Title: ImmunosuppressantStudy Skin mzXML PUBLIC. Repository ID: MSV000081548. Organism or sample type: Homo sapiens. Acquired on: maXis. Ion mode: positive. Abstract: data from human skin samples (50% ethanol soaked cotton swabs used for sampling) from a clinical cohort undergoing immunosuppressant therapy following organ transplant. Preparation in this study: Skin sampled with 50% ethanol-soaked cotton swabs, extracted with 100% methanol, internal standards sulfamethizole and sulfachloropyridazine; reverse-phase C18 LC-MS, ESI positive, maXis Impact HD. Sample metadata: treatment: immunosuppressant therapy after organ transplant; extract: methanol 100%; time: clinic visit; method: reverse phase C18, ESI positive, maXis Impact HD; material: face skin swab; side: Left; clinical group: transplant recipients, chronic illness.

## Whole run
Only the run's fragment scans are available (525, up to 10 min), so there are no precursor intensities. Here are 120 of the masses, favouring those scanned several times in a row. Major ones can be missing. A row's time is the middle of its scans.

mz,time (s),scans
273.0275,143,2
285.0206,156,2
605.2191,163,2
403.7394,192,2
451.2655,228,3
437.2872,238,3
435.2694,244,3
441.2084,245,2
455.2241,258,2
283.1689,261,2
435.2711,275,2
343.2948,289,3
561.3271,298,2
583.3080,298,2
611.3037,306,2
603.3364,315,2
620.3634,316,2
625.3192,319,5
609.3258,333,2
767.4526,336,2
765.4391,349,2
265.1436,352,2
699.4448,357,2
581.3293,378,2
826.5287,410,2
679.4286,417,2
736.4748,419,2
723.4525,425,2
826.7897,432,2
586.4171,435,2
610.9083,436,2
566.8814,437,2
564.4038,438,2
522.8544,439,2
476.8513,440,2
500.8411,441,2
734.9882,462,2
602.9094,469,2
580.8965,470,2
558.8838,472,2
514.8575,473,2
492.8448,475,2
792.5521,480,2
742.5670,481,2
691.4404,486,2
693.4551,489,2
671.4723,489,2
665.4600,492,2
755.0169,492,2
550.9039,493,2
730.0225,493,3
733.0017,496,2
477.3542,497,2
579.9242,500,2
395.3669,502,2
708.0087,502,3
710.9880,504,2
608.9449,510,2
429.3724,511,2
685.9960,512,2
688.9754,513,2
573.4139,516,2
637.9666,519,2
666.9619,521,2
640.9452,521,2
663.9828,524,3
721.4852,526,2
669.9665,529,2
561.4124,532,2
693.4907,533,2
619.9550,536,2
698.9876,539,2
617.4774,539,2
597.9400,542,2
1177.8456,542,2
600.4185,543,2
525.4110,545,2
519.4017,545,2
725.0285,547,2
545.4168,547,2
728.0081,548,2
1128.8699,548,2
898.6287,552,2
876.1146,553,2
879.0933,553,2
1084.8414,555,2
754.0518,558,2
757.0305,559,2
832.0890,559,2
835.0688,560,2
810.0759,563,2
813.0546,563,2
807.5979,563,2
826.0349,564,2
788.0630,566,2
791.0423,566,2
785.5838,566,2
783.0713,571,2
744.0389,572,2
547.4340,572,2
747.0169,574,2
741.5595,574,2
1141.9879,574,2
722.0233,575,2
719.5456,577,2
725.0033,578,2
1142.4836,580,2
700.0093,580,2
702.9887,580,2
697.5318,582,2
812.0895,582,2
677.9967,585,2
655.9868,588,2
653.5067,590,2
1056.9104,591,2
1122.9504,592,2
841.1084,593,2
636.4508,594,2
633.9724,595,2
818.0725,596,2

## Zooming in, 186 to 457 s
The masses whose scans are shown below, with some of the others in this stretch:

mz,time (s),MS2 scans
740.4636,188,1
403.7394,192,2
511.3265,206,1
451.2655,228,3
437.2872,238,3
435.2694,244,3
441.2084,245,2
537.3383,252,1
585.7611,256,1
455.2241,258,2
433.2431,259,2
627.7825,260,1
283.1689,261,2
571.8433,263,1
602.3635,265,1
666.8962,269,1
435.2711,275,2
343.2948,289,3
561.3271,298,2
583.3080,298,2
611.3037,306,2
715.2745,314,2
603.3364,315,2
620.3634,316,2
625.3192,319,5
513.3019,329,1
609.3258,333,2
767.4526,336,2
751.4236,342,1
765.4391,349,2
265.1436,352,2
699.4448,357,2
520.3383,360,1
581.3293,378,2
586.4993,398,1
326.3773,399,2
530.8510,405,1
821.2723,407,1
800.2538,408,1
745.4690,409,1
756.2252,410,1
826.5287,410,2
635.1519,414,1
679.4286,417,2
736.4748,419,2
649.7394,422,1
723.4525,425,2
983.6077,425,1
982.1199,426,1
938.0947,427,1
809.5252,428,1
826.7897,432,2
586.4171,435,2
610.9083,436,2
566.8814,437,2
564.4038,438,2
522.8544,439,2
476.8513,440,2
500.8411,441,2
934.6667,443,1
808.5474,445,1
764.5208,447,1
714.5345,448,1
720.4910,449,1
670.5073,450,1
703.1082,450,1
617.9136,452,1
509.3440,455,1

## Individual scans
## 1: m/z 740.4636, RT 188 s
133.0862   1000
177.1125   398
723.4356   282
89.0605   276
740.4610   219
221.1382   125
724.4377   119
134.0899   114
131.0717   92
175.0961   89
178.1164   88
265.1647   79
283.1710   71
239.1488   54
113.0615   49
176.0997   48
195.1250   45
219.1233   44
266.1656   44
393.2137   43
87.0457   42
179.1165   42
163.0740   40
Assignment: Tentatively HO-PEG16-OH, OCCOCCOCCOCCOCCOCCOCCOCCOCCOCCOCCOCCOCCOCCOCCOCCO (C32H66O17, [M+NH4]+).
Fragment ions: 740.4610 = C32H70NO17+ (precursor); 723.4356 = C32H67O17+ loss of NH3; 393.2137 = C18H33O9+; 283.1710 = C19H23O2+; 265.1647 = C12H25O6+; 239.1488 = C10H23O6+; 221.1382 = C10H21O5+; 219.1233 = C10H19O5+; 177.1125 = C8H17O4+; 175.0961 = C8H15O4+; 89.0605 = C4H9O2+
Ranked candidates for C32H66O17 [M+NH4]+: HO-PEG16-OH, OCCOCCOCCOCCOCCOCCOCCOCCOCCOCCOCCOCCOCCOCCOCCOCCO: 0.66; not listed: 0.34

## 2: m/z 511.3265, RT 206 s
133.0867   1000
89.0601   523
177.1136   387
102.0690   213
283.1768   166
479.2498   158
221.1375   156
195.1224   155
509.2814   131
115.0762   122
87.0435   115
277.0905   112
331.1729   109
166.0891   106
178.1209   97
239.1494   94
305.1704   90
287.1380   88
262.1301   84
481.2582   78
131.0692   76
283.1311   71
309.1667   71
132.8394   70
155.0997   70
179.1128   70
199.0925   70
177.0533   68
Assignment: Best ion formula, uncertain: C28H47O8+.
Fragment ions: 283.1768 = C12H27O7+; 277.0905 = C11H17O8+; 239.1494 = C10H23O6+; 195.1224 = C8H19O5+; 115.0762 = C6H11O2+; 87.0435 = C4H7O2+

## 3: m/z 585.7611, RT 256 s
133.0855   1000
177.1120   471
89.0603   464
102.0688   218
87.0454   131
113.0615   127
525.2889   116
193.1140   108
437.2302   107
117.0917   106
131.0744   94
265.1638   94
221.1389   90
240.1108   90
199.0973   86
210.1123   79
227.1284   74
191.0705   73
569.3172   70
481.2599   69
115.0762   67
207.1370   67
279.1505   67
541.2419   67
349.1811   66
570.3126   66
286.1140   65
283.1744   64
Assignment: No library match. No formula scored well. Fragments with one fitting formula: 117.0917 C6H13O2+, 115.0762 C6H11O2+, 89.0603 C4H9O2+. Commonly read as 89.0603 (polyethylene glycol unit), though other structures fit.

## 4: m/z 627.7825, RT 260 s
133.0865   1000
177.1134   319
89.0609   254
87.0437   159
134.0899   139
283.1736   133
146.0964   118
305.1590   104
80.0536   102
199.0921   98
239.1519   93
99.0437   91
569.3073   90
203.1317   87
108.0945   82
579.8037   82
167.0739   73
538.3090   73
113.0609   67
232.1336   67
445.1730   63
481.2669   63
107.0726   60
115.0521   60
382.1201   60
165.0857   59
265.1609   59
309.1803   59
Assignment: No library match. No formula scored well. Fragments with one fitting formula: 146.0964 C10H12N+, 87.0437 C4H7O2+.

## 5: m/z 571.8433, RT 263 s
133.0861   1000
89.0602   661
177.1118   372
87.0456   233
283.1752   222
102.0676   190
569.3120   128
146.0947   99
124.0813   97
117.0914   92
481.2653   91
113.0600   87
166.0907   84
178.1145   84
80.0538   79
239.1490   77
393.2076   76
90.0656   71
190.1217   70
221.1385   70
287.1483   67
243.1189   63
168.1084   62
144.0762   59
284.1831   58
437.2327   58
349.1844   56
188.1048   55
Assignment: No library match. No formula scored well. Fragments with one fitting formula: 144.0762 C5H10N3O2+, 117.0914 C6H13O2+, 113.0600 C6H9O2+, 89.0602 C4H9O2+. Commonly read as 89.0602 (polyethylene glycol unit), though other structures fit.

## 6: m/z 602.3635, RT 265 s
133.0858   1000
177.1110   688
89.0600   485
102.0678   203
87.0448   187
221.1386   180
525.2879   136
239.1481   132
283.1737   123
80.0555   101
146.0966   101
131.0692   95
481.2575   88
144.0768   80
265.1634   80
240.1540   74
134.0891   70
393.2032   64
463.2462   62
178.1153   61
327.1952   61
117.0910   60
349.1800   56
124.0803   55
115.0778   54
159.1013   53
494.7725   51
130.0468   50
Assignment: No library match. No formula scored well. Fragments with one fitting formula: 146.0966 C10H12N+, 89.0600 C4H9O2+, 87.0448 C4H7O2+. Commonly read as 89.0600 (polyethylene glycol unit), though other structures fit.

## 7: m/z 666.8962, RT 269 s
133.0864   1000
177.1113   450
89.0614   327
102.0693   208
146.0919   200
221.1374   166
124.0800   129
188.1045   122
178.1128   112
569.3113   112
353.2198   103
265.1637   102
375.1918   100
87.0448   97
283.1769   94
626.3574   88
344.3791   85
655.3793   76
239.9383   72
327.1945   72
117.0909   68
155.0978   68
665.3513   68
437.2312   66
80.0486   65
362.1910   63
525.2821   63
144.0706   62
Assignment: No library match. No formula scored well. Fragments with one fitting formula: 146.0919 C5H12N3O2+, 87.0448 C4H7O2+.

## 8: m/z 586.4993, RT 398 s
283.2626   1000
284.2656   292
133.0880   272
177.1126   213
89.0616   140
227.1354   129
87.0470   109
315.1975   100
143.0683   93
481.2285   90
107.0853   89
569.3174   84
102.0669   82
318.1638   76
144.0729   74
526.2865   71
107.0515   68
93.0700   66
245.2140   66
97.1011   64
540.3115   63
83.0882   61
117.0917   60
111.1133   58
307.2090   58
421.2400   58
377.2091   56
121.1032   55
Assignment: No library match. No formula scored well. Fragments with one fitting formula: 117.0917 C6H13O2+, 107.0853 C8H11+, 97.1011 C7H13+, 93.0700 C7H9+.

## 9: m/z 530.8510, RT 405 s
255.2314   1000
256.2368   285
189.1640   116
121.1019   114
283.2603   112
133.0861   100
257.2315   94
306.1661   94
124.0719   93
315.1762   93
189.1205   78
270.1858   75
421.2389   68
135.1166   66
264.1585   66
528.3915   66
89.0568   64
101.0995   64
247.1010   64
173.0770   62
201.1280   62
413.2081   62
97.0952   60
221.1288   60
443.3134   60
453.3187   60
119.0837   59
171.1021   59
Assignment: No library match. No formula scored well. Fragments with one fitting formula: 171.1021 C9H15O3+, 135.1166 C10H15+, 121.1019 C9H13+.

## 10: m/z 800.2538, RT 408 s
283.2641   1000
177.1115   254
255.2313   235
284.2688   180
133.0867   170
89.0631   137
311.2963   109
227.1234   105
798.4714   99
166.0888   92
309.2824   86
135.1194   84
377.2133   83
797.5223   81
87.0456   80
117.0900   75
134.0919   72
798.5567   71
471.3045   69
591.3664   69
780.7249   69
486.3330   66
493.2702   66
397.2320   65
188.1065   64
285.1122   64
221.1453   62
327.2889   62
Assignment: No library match. No formula scored well.

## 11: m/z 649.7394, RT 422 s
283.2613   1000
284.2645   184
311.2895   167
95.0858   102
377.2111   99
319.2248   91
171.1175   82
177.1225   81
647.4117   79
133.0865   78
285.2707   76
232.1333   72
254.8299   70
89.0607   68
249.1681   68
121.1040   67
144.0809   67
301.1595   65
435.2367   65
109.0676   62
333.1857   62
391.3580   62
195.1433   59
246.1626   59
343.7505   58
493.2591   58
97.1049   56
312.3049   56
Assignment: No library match. No formula scored well. Fragments with one fitting formula: 171.1175 C13H15+, 144.0809 C10H10N+, 95.0858 C7H11+, 89.0607 C4H9O2+.

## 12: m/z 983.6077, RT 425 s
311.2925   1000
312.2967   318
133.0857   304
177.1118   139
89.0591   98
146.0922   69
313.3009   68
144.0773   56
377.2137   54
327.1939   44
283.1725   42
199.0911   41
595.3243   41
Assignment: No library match. No formula scored well. Fragments with one fitting formula: 146.0922 C5H12N3O2+, 89.0591 C4H9O2+.

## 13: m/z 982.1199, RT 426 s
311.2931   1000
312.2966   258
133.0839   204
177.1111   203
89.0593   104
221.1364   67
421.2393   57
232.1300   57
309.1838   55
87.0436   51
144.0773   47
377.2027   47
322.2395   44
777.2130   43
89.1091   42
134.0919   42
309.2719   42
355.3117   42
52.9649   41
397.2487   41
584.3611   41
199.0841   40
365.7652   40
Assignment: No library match. No formula scored well. Fragments with one fitting formula: 89.0593 C4H9O2+, 87.0436 C4H7O2+.

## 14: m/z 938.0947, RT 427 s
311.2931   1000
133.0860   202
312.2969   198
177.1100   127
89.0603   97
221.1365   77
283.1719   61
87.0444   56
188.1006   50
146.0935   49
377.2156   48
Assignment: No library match. No formula scored well. Fragments with one fitting formula: 89.0603 C4H9O2+, 87.0444 C4H7O2+.

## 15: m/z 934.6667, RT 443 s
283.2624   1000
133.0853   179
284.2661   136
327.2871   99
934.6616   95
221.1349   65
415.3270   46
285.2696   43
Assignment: [M+NH4]+ of C46H92O17; a weak lead is CCCCCCCCCCCCCCCC(=O)OCCOCCOCCOCCOCCOCCOCCOCCOCCOCCOCCOCCOCCOCCOCCO or something close to it. A better scan would help confirm this.

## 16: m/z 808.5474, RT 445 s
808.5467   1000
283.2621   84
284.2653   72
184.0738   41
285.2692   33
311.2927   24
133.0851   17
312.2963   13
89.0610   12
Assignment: Best ion formula, uncertain: C45H79NO9P+.
Fragment ions: 808.5467 = C45H79NO9P+ (precursor); 184.0738 = C5H15NO4P+

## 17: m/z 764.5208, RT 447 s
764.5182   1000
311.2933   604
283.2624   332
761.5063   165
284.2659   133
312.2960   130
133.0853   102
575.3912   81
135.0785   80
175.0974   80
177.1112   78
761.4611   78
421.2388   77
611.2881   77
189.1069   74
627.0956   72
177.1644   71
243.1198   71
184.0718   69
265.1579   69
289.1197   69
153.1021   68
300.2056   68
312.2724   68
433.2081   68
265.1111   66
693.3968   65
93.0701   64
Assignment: Best ion formula, uncertain: C43H75NO8P+.
Fragment ions: 764.5182 = C43H75NO8P+ (precursor); 421.2388 = C23H36NO4P+•; 289.1197 = C13H22O5P+; 265.1111 = C17H15NO2+•; 177.1644 = C13H21+; 175.0974 = C8H15O4+; 93.0701 = C7H9+

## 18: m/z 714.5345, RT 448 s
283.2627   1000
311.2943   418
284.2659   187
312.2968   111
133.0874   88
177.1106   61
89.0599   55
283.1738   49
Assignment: [M+NH4]+ of C36H72O12; a weak lead is CCCCCCCCCCCCCCCC(=O)OCCOCCOCCOCCOCCOCCOCCOCCOCCOCCO or something close to it. Likely class: Fatty Acyls. A better scan would help confirm this.
Fragment ions: 283.1738 = C12H27O7+; 89.0599 = C4H9O2+

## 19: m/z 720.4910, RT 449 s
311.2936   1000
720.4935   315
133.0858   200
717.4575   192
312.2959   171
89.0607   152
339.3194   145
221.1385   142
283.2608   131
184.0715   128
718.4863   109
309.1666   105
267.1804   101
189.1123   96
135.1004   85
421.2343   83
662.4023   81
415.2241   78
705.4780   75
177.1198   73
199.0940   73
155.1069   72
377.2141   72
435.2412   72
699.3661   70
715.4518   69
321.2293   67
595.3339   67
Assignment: Best ion formula, uncertain: C37H70NO12+. The call may need more than this one scan.
Fragment ions: 720.4935 = C37H70NO12+ (precursor); 267.1804 = C12H27O6+; 221.1385 = C10H21O5+; 189.1123 = C9H17O4+; 155.1069 = C9H15O2+; 89.0607 = C4H9O2+
Ranked candidates for C37H66O12 [M+NH4]+: CCCCCCCCCc1ccc(OCCOCCOCCOCCOCCOCCOCCOCCOCCOCCOC(C)=O)cc1: 0.21; not listed: 0.79

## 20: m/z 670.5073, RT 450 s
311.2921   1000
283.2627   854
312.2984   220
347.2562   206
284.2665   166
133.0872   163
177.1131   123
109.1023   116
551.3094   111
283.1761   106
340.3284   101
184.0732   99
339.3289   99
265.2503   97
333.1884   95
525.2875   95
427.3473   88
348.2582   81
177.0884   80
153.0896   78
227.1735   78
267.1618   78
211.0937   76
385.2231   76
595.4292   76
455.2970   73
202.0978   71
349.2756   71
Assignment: The ion is C34H72NO11+. A better scan would help confirm this.

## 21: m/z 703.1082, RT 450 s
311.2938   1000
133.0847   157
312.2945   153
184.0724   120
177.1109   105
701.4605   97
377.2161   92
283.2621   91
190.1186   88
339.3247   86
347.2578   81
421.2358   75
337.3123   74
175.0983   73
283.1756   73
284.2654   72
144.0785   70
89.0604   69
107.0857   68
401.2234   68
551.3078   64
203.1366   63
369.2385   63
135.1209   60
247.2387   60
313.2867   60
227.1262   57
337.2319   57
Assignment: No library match. No formula scored well. Fragments with one fitting formula: 107.0857 C8H11+, 89.0604 C4H9O2+.

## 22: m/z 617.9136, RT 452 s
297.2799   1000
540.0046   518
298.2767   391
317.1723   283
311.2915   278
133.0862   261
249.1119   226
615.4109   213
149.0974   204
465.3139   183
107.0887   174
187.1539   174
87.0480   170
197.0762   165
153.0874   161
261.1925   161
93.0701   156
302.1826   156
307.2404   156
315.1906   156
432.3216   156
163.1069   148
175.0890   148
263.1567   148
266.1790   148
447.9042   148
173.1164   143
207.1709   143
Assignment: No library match. No formula scored well. Fragments with one fitting formula: 163.1069 C6H15N2O3+, 93.0701 C7H9+.

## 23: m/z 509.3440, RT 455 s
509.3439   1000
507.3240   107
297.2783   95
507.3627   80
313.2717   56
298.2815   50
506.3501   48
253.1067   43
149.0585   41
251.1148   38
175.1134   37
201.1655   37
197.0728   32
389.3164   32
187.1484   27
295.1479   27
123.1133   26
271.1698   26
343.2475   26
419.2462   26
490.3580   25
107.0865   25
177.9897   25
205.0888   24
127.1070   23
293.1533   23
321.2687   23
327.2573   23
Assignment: Best ion formula, uncertain: C29H49O7+. A better scan would help confirm this.

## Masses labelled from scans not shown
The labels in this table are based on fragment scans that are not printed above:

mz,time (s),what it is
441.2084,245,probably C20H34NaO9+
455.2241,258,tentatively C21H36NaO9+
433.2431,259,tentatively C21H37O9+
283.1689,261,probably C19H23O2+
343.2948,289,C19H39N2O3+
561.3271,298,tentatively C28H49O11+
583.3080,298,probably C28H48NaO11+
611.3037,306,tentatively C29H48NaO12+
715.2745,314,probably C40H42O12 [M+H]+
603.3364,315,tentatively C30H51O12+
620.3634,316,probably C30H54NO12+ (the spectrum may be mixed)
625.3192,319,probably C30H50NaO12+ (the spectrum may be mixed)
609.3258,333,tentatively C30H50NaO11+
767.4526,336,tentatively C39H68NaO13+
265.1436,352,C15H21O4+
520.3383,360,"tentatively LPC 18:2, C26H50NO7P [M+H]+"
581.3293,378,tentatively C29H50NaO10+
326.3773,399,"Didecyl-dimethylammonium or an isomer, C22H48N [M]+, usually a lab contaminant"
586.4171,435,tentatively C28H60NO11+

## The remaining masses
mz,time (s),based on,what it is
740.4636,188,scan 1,"tentatively HO-PEG16-OH, C32H66O17 [M+NH4]+, usually a lab contaminant"
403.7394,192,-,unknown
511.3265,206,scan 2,tentatively C28H47O8+
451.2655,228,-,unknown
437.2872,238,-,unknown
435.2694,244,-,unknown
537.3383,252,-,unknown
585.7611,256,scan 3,unknown
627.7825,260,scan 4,unknown
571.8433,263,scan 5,unknown
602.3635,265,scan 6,unknown
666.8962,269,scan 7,unknown
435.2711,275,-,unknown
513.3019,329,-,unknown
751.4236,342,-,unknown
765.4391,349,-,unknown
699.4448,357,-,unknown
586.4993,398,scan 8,unknown
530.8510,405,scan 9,unknown
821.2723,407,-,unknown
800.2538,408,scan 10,unknown
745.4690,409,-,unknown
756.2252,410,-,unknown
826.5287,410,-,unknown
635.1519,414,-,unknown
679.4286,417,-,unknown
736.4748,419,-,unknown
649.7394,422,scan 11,unknown
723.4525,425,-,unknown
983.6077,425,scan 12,unknown
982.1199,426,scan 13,unknown
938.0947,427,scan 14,unknown
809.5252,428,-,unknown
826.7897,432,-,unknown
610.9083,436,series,"probably a PEG-type polymer or detergent, in a series with steps of C2H4O"
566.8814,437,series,"probably a PEG-type polymer or detergent, in a series with steps of C2H4O"
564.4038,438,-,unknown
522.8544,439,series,"probably a PEG-type polymer or detergent, in a series with steps of C2H4O"
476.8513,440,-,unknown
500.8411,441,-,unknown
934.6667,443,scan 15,"tentatively CCCCCCCCCCCCCCCC(=O)OCCOCCOCCOCCOCCOCCOCCOCCOCCOCCOCCOCCOCCOCCOCCO or an isomer, C46H92O17 [M+NH4]+, usually a lab contaminant"
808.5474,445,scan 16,"tentatively C45H79NO9P+, in a PEG-type series, so probably a contaminant"
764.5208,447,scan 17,"tentatively C43H75NO8P+, in a PEG-type series, so probably a contaminant"
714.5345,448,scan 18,"tentatively CCCCCCCCCCCCCCCC(=O)OCCOCCOCCOCCOCCOCCOCCOCCOCCOCCO or an isomer, C36H72O12 [M+NH4]+, usually a lab contaminant"
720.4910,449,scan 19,"tentatively C37H70NO12+, in a PEG-type series, so probably a contaminant"
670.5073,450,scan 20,probably C34H72NO11+
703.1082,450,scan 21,unknown
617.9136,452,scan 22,unknown
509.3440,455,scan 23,tentatively C29H49O7+